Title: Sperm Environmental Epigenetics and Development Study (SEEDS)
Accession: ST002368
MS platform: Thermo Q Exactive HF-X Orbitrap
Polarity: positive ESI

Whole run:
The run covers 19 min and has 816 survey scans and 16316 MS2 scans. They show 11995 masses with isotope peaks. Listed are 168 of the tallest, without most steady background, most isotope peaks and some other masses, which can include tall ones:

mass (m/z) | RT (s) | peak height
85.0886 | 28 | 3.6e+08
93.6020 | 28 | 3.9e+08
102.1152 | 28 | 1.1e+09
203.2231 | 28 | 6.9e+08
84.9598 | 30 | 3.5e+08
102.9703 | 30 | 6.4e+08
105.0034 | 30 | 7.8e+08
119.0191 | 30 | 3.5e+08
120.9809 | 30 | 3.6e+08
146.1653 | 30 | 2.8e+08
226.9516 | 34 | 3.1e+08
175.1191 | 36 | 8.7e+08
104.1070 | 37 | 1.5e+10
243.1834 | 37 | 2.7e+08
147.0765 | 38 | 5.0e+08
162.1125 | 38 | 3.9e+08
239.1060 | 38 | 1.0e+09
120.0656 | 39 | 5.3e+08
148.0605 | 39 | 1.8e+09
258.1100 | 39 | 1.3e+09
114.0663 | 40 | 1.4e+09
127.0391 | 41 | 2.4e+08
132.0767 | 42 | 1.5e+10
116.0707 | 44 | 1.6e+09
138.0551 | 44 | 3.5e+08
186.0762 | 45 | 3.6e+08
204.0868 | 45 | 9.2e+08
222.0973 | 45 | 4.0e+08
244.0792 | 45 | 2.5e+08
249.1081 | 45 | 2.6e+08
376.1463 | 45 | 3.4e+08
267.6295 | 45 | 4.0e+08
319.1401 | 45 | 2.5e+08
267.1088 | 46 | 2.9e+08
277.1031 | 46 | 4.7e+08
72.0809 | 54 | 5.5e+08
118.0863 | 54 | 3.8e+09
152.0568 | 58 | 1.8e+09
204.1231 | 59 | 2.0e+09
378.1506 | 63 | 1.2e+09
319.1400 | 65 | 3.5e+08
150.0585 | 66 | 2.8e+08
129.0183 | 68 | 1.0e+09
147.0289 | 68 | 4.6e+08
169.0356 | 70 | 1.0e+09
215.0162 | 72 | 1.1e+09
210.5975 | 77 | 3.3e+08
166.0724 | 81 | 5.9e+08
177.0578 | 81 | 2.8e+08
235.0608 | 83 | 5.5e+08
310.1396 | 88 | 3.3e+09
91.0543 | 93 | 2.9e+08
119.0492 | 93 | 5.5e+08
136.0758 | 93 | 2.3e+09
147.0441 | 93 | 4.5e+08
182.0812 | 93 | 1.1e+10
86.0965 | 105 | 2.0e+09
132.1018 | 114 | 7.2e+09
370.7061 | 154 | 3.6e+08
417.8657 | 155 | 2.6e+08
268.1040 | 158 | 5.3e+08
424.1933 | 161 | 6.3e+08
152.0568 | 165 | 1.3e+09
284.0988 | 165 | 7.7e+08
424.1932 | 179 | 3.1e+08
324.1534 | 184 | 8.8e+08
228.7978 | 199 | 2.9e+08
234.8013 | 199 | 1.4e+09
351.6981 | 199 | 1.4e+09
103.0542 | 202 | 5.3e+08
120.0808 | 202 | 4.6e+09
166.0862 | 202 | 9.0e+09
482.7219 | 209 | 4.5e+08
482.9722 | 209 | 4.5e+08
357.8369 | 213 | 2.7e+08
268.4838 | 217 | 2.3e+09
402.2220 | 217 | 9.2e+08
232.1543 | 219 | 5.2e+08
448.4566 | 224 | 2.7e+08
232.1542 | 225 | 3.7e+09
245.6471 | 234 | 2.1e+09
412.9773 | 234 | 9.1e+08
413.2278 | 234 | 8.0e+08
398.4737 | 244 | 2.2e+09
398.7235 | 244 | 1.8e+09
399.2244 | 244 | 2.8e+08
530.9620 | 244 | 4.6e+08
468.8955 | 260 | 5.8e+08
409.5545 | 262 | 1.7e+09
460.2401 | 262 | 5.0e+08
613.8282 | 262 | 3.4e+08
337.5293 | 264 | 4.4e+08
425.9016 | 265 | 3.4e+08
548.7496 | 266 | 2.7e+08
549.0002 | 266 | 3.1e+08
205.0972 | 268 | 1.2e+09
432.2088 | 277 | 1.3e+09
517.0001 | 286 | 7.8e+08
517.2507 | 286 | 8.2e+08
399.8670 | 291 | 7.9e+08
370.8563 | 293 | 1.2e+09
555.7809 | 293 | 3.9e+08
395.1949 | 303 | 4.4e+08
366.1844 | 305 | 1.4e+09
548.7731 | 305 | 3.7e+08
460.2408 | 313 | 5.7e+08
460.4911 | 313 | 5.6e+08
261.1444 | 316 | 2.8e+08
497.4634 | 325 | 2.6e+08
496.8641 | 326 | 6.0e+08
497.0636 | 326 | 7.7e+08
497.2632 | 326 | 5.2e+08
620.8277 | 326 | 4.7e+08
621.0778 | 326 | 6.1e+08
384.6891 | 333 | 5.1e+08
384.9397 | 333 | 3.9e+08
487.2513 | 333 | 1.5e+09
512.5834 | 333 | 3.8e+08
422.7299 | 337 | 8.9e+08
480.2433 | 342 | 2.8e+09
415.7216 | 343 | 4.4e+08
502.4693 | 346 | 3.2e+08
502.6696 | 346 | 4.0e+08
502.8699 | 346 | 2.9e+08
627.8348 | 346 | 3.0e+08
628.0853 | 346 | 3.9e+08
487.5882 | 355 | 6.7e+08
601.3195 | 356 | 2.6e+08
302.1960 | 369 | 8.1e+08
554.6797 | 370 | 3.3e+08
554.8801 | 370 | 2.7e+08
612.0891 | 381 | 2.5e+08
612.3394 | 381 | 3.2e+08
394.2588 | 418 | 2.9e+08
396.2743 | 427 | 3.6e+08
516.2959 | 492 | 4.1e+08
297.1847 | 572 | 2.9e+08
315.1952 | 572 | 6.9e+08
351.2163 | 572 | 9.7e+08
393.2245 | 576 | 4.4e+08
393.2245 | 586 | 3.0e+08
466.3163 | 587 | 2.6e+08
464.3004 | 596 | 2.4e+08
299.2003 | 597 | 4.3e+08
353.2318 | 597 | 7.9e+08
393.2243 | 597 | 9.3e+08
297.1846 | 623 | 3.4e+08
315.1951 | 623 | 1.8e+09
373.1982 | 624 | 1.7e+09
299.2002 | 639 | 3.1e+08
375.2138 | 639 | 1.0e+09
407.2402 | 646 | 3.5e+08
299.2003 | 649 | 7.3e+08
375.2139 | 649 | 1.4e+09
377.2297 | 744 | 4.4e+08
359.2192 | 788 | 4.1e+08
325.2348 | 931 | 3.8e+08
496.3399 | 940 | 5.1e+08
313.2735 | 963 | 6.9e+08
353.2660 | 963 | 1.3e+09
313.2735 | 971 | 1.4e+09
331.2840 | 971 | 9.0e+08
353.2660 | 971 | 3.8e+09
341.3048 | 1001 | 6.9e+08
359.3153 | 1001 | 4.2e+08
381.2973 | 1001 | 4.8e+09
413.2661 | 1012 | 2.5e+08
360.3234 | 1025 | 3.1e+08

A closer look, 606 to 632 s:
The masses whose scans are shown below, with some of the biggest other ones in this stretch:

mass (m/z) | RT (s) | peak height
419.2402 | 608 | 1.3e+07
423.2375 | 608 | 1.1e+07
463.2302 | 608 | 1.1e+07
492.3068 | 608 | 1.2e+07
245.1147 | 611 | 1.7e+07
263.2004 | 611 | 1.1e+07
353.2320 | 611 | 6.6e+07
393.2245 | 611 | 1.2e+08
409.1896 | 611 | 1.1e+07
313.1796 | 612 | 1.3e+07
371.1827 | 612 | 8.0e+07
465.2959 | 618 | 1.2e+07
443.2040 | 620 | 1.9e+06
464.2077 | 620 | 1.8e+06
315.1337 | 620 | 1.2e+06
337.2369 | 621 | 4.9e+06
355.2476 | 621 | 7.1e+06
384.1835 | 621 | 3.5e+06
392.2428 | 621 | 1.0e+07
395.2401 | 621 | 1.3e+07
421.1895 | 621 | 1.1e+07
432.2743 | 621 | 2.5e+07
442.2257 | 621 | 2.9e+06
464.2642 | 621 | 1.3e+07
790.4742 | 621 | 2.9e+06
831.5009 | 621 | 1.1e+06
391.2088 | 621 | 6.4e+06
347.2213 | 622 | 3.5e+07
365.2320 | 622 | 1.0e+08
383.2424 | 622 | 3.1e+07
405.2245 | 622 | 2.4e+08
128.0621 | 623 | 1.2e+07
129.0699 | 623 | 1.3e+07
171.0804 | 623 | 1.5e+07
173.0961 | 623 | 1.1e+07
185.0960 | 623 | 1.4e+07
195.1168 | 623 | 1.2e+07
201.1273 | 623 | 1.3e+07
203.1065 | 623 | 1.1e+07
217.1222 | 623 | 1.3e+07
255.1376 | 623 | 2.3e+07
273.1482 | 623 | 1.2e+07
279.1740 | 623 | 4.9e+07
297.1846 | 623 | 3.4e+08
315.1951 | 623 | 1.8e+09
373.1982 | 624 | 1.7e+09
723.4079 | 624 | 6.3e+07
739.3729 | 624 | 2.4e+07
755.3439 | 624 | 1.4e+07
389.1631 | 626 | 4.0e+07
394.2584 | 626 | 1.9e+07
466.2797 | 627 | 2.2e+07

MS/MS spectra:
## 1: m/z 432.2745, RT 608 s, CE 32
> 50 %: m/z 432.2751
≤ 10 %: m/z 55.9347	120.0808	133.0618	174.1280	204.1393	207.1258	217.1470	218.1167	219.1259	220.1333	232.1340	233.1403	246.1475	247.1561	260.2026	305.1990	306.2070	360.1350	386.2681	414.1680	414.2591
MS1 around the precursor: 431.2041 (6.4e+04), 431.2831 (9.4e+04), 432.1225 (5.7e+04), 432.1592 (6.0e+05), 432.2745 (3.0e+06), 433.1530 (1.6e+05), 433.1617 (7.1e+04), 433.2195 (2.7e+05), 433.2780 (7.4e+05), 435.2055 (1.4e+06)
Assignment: Tentative composition C25H38NO5+. Confidence 0.81.
Fragment ions:
- 120.0808 C8H10N+
- 174.1280 C12H16N+
- 204.1393 C13H18NO+
- 207.1258 C12H17NO2+•
- 217.1470 C14H19NO+•
- 219.1259 C13H17NO2+•
- 220.1333 C13H18NO2+
- 232.1340 C14H18NO2+
- 233.1403 C14H19NO2+•
- 247.1561 C15H21NO2+•
- 305.1990 C18H27NO3+•
- 306.2070 C18H28NO3+
- 386.2681 C24H36NO3+ (CH2O2 lost)
- 432.2751 C25H38NO5+ (precursor)

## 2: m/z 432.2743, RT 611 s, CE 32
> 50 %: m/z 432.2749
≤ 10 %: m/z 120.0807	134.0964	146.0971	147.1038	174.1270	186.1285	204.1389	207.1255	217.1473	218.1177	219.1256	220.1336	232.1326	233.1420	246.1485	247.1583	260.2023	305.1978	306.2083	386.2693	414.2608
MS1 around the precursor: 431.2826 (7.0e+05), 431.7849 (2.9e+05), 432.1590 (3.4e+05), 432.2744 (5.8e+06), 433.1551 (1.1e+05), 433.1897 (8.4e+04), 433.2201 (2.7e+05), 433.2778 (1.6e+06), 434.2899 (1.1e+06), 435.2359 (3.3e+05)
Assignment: Tentative composition C25H38NO5+. Confidence 0.81.
Fragment ions:
- 120.0807 C8H10N+
- 134.0964 C9H12N+
- 146.0971 C10H12N+
- 147.1038 C10H13N+•
- 174.1270 C12H16N+
- 186.1285 C13H16N+
- 204.1389 C13H18NO+
- 207.1255 C12H17NO2+•
- 217.1473 C14H19NO+•
- 218.1177 C13H16NO2+
- 219.1256 C13H17NO2+•
- 220.1336 C13H18NO2+
- 232.1326 C14H18NO2+
- 233.1420 C14H19NO2+•
- 246.1485 C15H20NO2+
- 305.1978 C18H27NO3+•
- 386.2693 C24H36NO3+ (CH2O2 lost)
- 432.2749 C25H38NO5+ (precursor)

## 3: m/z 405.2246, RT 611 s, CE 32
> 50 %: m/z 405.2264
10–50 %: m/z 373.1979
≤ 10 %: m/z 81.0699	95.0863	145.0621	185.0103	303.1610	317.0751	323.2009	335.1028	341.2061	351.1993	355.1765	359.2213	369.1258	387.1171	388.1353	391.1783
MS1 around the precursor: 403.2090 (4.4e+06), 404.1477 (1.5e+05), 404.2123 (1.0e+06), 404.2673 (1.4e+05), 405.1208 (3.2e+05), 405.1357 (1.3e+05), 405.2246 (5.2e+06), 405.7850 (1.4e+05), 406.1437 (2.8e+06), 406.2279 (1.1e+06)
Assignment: Tentative composition C21H34NaO6+.

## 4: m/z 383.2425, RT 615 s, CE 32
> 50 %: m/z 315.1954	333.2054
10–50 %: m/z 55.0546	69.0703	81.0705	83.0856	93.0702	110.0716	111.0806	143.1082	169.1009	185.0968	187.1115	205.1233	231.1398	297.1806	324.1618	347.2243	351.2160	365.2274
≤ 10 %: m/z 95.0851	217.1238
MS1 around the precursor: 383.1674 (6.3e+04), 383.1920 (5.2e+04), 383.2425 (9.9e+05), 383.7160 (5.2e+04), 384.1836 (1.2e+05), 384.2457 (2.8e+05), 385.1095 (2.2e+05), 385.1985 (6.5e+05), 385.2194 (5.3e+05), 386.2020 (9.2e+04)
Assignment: Ion C21H35O6+, likely [M+H]+ of C21H34O6; structure open. Confidence 0.79.
Fragment ions:
- 55.0546 C4H7+
- 69.0703 C5H9+
- 81.0705 C6H9+
- 83.0856 C6H11+
- 93.0702 C7H9+
- 95.0851 C7H11+
- 111.0806 C7H11O+
- 169.1009 C13H13+
- 185.0968 C13H13O+
- 187.1115 C13H15O+
- 205.1233 C13H17O2+
- 315.1954 C20H27O3+
- 333.2054 C20H29O4+
- 351.2160 C20H31O5+ (CH4O lost)

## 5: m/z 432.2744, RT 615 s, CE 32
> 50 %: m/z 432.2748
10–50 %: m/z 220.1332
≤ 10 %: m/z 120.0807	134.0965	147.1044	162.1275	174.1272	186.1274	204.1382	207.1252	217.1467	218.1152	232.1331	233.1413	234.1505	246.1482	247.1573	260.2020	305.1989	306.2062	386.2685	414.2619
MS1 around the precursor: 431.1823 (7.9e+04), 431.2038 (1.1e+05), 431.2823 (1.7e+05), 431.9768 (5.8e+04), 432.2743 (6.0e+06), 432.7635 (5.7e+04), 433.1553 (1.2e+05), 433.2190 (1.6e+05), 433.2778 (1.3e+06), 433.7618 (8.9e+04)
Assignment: Tentative composition C25H38NO5+. Confidence 0.81.
Fragment ions:
- 120.0807 C8H10N+
- 134.0965 C9H12N+
- 147.1044 C10H13N+•
- 162.1275 C11H16N+
- 174.1272 C12H16N+
- 186.1274 C13H16N+
- 204.1382 C13H18NO+
- 207.1252 C12H17NO2+•
- 217.1467 C14H19NO+•
- 220.1332 C13H18NO2+
- 232.1331 C14H18NO2+
- 233.1413 C14H19NO2+•
- 246.1482 C15H20NO2+
- 247.1573 C15H21NO2+•
- 260.2020 C17H26NO+
- 305.1989 C18H27NO3+•
- 306.2062 C18H28NO3+
- 386.2685 C24H36NO3+ (CH2O2 lost)
- 432.2748 C25H38NO5+ (precursor)

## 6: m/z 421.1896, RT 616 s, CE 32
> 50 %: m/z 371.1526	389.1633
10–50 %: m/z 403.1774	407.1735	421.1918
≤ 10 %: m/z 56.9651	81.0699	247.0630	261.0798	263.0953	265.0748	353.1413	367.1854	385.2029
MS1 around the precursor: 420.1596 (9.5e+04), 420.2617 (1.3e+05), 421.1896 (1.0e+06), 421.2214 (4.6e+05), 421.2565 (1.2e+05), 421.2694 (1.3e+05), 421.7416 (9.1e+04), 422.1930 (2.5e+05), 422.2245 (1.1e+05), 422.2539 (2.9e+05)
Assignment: Neutral losses: CH4O to 389.1633. Candidate ion formulas, none certain: C21H30N2O5P+ 0.54. The first would be C21H29N2O5P as [M+H]+. If C21H30N2O5P+: assigned ions: 407.1735 C20H28N2O5P+, 403.1774 C21H28N2O4P+, 389.1633 C20H26N2O4P+, 371.1526 C20H24N2O3P+.

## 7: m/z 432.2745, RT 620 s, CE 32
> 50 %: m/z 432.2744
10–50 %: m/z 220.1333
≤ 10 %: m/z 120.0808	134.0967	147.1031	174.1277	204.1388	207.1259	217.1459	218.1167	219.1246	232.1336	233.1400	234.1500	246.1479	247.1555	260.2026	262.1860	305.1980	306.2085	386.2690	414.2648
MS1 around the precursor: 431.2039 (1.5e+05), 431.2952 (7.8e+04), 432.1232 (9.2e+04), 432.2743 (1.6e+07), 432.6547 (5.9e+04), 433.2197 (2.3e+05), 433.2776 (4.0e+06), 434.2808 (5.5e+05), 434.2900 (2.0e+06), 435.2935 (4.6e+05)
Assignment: Tentative composition C25H38NO5+. Confidence 0.81.
Fragment ions:
- 120.0808 C8H10N+
- 134.0967 C9H12N+
- 174.1277 C12H16N+
- 204.1388 C13H18NO+
- 207.1259 C12H17NO2+•
- 217.1459 C14H19NO+•
- 219.1246 C13H17NO2+•
- 220.1333 C13H18NO2+
- 232.1336 C14H18NO2+
- 234.1500 C14H20NO2+
- 305.1980 C18H27NO3+•
- 386.2690 C24H36NO3+ (CH2O2 lost)
- 414.2648 C25H36NO4+ (H2O lost)
- 432.2744 C25H38NO5+ (precursor)

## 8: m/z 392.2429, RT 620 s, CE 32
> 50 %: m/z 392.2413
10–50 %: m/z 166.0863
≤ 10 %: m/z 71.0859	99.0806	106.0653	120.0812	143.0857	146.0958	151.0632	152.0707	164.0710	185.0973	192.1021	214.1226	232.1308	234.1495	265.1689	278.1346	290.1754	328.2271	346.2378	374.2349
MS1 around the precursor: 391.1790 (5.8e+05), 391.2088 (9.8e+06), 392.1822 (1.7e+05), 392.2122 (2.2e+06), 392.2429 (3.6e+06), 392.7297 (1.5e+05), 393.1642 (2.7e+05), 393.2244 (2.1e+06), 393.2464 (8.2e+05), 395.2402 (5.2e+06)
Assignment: Ion C22H34NO5+, likely [M+H]+ of C22H33NO5; structure open. Confidence 0.89.
Fragment ions:
- 71.0859 C5H11+
- 99.0806 C6H11O+
- 106.0653 C7H8N+
- 120.0812 C8H10N+
- 143.0857 C11H11+
- 146.0958 C10H12N+
- 151.0632 C8H9NO2+•
- 152.0707 C8H10NO2+
- 164.0710 C9H10NO2+
- 166.0863 C9H12NO2+
- 192.1021 C11H14NO2+
- 214.1226 C14H16NO+
- 234.1495 C14H20NO2+
- 290.1754 C17H24NO3+
- 328.2271 C21H30NO2+ (CH2O2 + H2O lost)
- 346.2378 C21H32NO3+ (CH2O2 lost)
- 392.2413 C22H34NO5+ (precursor)

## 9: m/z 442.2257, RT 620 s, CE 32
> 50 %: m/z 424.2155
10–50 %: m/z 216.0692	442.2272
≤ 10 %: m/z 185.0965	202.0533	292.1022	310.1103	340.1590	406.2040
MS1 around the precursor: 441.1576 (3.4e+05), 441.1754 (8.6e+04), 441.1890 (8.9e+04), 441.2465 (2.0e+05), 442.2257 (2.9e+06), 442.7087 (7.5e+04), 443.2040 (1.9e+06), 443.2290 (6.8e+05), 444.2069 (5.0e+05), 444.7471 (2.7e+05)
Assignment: Neutral losses: H2O to 424.2155. Candidate ion formulas, none certain: C24H33N3O3P+ 0.17.

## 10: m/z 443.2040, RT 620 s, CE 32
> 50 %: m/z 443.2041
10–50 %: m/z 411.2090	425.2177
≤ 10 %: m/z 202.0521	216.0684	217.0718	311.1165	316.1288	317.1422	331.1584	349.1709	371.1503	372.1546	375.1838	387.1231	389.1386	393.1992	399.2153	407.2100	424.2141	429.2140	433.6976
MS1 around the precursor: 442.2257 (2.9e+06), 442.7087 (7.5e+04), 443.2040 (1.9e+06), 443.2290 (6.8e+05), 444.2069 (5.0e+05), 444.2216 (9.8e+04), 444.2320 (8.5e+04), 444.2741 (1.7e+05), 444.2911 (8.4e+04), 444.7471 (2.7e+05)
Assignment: Tentative composition C23H32NaO7+. This scan alone may not settle the call.

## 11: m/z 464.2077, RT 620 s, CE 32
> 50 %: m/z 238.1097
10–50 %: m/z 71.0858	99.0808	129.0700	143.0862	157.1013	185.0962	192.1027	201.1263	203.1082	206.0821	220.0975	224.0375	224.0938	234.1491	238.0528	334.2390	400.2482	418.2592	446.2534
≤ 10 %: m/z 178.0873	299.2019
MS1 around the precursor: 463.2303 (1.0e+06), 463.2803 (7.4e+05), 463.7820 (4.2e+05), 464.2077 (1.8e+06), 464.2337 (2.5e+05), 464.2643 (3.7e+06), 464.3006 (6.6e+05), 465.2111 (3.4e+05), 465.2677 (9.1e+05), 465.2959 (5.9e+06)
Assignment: Fragments with one fitting formula: 157.1013 C12H13+, 143.0862 C11H11+, 129.0700 C10H9+, 99.0808 C6H11O+, 71.0858 C5H11+. The spectrum may be mixed.

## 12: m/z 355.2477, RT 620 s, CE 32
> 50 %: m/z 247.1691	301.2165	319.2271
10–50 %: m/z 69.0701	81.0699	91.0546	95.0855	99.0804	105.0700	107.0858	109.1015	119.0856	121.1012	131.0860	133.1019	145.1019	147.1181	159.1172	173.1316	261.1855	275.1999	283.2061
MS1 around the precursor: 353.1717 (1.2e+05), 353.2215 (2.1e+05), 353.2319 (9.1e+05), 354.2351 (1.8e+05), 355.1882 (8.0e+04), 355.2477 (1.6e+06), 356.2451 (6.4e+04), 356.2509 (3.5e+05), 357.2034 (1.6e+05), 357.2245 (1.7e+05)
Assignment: Composition C20H35O5+; not identified further. Confidence 1.00.
Fragment ions:
- 69.0701 C5H9+
- 81.0699 C6H9+
- 91.0546 C7H7+
- 95.0855 C7H11+
- 99.0804 C6H11O+
- 105.0700 C8H9+
- 107.0858 C8H11+
- 109.1015 C8H13+
- 119.0856 C9H11+
- 121.1012 C9H13+
- 131.0860 C10H11+
- 133.1019 C10H13+
- 145.1019 C11H13+
- 159.1172 C12H15+
- 173.1316 C13H17+
- 261.1855 C17H25O2+
- 275.1999 C18H27O2+
- 283.2061 C20H27O+
- 301.2165 C20H29O2+ (3 H2O lost)
- 319.2271 C20H31O3+ (2 H2O lost)
Structure candidates for C20H34O5 [M+H]+, most likely first:
- CC1CCC2(CO)C(C(=O)O)=CCCC2C1(C)CCC(CO)CCO: 0.06
- dinoprost, CCCCCC(O)C=CC1C(O)CC(O)C1CC=CCCCC(=O)O: 0.05
- not listed: 0.89

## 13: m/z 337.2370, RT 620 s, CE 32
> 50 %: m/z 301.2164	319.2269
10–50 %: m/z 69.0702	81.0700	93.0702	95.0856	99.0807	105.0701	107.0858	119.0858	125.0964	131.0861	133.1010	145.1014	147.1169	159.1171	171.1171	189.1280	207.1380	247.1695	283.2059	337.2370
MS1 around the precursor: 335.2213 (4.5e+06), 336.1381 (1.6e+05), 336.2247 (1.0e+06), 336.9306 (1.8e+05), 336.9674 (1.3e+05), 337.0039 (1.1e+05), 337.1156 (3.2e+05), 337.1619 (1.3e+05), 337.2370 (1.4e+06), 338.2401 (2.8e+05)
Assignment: Composition C20H33O4+; not identified further. Confidence 1.00.
Fragment ions:
- 69.0702 C5H9+
- 81.0700 C6H9+
- 93.0702 C7H9+
- 95.0856 C7H11+
- 99.0807 C6H11O+
- 105.0701 C8H9+
- 107.0858 C8H11+
- 119.0858 C9H11+
- 125.0964 C8H13O+
- 131.0861 C10H11+
- 133.1010 C10H13+
- 145.1014 C11H13+
- 147.1169 C11H15+
- 159.1171 C12H15+
- 171.1171 C13H15+
- 189.1280 C13H17O+
- 207.1380 C13H19O2+
- 247.1695 C16H23O2+ (C4H10O2 lost)
- 283.2059 C20H27O+ (3 H2O lost)
- 301.2164 C20H29O2+ (2 H2O lost)
- 319.2269 C20H31O3+ (H2O lost)
- 337.2370 C20H33O4+ (precursor)

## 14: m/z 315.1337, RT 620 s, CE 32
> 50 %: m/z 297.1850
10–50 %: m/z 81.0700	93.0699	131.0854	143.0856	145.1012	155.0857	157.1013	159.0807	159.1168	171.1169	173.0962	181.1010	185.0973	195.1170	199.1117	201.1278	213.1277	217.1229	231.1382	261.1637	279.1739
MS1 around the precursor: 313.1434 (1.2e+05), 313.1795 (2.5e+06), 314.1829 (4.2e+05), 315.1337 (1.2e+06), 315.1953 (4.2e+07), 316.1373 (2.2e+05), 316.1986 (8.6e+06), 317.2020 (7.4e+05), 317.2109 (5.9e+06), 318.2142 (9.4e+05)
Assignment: Fragments with one fitting formula: 171.1169 C13H15+, 159.1168 C12H15+, 157.1013 C12H13+, 155.0857 C12H11+, 145.1012 C11H13+, 143.0856 C11H11+, 131.0854 C10H11+, 93.0699 C7H9+, 81.0700 C6H9+. The spectrum may be mixed.

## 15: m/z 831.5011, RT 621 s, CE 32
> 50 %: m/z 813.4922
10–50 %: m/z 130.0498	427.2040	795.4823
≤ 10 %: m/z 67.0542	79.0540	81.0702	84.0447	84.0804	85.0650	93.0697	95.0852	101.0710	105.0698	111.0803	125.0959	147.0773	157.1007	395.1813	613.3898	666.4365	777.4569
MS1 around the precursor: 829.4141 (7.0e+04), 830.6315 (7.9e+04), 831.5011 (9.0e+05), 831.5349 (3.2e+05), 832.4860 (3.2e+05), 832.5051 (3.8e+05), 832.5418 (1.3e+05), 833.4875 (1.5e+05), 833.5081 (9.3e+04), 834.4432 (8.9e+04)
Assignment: Neutral losses: H2O to 813.4922, 2 H2O to 795.4823. Fragments with one fitting formula: 130.0498 C5H8NO3+, 85.0650 C5H9O+, 84.0804 C5H10N+, 84.0447 C4H6NO+, 81.0702 C6H9+.

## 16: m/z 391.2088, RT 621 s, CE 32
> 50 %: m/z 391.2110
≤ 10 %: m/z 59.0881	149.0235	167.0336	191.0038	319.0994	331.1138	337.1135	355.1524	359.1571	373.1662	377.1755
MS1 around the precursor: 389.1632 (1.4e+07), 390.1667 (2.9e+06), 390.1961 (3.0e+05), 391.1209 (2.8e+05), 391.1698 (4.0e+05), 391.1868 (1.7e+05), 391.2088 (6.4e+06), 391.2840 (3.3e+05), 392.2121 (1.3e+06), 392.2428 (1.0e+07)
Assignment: Tentative composition C20H32NaO6+. This scan alone may not settle the call.

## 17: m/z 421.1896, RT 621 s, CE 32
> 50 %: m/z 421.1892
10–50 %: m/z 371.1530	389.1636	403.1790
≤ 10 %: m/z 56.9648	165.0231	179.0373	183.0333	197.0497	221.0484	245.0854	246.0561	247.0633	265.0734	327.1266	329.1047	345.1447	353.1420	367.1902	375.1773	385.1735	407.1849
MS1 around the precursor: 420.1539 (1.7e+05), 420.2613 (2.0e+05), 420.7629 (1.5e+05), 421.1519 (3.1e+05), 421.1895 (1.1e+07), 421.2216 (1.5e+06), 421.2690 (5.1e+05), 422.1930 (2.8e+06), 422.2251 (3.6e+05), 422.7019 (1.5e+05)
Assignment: Neutral losses: H2O to 403.1790, CH4O to 389.1636. Candidate ion formulas, none certain: C21H30N2O5P+ 0.29.

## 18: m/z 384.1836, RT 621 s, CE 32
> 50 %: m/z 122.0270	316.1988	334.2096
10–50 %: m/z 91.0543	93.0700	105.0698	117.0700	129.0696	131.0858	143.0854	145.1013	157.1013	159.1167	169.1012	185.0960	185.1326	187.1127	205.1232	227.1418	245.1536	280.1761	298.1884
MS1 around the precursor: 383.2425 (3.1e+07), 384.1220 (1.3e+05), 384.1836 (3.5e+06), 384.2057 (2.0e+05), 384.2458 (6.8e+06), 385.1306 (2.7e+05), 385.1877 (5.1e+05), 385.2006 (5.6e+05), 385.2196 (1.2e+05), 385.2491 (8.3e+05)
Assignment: Fragments with one fitting formula: 169.1012 C13H13+, 159.1167 C12H15+, 157.1013 C12H13+, 145.1013 C11H13+, 143.0854 C11H11+, 131.0858 C10H11+, 129.0696 C10H9+, 117.0700 C9H9+, 105.0698 C8H9+, 93.0700 C7H9+, 91.0543 C7H7+. The spectrum may be mixed.

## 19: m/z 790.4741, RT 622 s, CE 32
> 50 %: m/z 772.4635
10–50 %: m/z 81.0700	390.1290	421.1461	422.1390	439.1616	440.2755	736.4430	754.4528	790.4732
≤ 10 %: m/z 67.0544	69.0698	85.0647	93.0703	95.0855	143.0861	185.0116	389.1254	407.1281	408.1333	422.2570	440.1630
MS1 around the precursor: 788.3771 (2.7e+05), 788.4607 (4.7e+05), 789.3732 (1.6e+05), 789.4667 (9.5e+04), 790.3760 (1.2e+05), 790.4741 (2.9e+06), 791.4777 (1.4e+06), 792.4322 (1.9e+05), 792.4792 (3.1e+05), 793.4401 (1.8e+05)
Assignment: Tentative composition C43H68NO12+. Confidence 0.59.
Fragment ions:
- 67.0544 C5H7+
- 69.0698 C5H9+
- 81.0700 C6H9+
- 85.0647 C5H9O+
- 93.0703 C7H9+
- 95.0855 C7H11+
- 143.0861 C11H11+
- 390.1290 C30H16N+
- 407.1281 C27H19O4+
- 422.1390 C27H20NO4+
- 439.1616 C21H27O10+
- 736.4430 C43H62NO9+ (3 H2O lost)
- 754.4528 C43H64NO10+ (2 H2O lost)
- 772.4635 C43H66NO11+ (H2O lost)
- 790.4732 C43H68NO12+ (precursor)

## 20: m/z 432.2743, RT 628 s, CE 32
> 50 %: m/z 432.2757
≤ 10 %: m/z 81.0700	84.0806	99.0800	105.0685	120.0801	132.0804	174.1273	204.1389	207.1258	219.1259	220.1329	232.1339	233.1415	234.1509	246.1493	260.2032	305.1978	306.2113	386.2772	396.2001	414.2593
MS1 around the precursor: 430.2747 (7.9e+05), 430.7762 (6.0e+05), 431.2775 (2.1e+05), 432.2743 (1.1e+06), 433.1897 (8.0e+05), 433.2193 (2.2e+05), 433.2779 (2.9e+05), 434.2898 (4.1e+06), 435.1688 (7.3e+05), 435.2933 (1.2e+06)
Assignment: Tentative composition C25H38NO5+. Confidence 0.81.
Fragment ions:
- 81.0700 C6H9+
- 84.0806 C5H10N+
- 99.0800 C6H11O+
- 120.0801 C8H10N+
- 132.0804 C9H10N+
- 174.1273 C12H16N+
- 204.1389 C13H18NO+
- 207.1258 C12H17NO2+•
- 219.1259 C13H17NO2+•
- 220.1329 C13H18NO2+
- 232.1339 C14H18NO2+
- 233.1415 C14H19NO2+•
- 246.1493 C15H20NO2+
- 305.1978 C18H27NO3+•
- 432.2757 C25H38NO5+ (precursor)

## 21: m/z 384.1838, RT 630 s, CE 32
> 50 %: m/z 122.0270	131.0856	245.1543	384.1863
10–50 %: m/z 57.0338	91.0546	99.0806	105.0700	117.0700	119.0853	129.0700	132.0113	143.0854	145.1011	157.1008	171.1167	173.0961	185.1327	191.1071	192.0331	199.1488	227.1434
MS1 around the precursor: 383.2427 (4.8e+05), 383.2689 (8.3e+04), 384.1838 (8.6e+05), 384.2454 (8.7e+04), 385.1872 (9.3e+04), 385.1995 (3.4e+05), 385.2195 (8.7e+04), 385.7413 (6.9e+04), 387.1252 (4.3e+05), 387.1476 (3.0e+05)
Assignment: Fragments with one fitting formula: 171.1167 C13H15+, 157.1008 C12H13+, 145.1011 C11H13+, 143.0854 C11H11+, 131.0856 C10H11+, 129.0700 C10H9+, 119.0853 C9H11+, 117.0700 C9H9+, 105.0700 C8H9+, 99.0806 C6H11O+, 91.0546 C7H7+, 57.0338 C3H5O+. Commonly read as 91.0546 (benzyl or tropylium), though other structures fit.

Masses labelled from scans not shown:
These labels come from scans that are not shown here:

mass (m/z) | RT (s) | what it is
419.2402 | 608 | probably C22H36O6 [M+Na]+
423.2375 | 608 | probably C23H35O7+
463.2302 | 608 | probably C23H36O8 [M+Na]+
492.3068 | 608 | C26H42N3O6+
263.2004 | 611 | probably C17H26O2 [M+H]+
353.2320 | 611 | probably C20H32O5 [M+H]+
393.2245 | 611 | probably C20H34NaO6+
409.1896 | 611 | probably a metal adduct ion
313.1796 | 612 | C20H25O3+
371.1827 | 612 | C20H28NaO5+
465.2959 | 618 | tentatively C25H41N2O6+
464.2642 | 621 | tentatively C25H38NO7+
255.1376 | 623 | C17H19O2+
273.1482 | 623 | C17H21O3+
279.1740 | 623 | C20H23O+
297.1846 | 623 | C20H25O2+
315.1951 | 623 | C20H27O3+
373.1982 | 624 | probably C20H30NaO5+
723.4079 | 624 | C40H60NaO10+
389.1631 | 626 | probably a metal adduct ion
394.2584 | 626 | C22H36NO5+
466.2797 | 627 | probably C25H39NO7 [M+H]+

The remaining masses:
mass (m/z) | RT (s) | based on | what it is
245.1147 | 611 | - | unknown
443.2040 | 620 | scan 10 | tentatively C23H32NaO7+
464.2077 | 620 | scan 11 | unknown
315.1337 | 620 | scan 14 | unknown
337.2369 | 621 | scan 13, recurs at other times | C20H33O4+ (perhaps background, or a peak's tail)
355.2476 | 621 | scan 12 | C20H35O5+
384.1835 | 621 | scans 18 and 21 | unknown
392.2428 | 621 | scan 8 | probably C22H33NO5 [M+H]+
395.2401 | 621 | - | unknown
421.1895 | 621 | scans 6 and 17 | unknown
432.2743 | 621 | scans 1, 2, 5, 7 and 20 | tentatively C25H38NO5+
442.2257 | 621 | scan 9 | unknown
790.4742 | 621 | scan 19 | tentatively C43H68NO12+
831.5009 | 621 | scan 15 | unknown
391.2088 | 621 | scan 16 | tentatively C20H32NaO6+
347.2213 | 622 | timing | probably [M+H-2H2O]+ of the molecule that gives 383.2424 (C21H34O6)
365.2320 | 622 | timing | probably [M+H-H2O]+ of the molecule that gives 383.2424 (C21H34O6)
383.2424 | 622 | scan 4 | probably C21H34O6 [M+H]+
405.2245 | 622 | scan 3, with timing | probably [M+Na]+ of the molecule that gives 383.2424 (C21H34O6)
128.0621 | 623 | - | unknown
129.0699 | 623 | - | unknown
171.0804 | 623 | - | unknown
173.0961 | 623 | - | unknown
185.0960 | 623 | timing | probably an in-source fragment of the molecule that gives 383.2424 (C21H34O6)
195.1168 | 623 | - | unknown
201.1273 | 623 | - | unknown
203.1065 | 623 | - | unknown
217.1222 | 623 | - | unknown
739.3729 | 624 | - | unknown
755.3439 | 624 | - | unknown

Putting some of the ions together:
- At 622 s, 5 masses probably come from one molecule, C21H34O6: 383.2424 [M+H]+, 405.2245 [M+Na]+, 365.2320 [M+H-H2O]+, 347.2213 [M+H-2H2O]+ and 185.0960 fragment.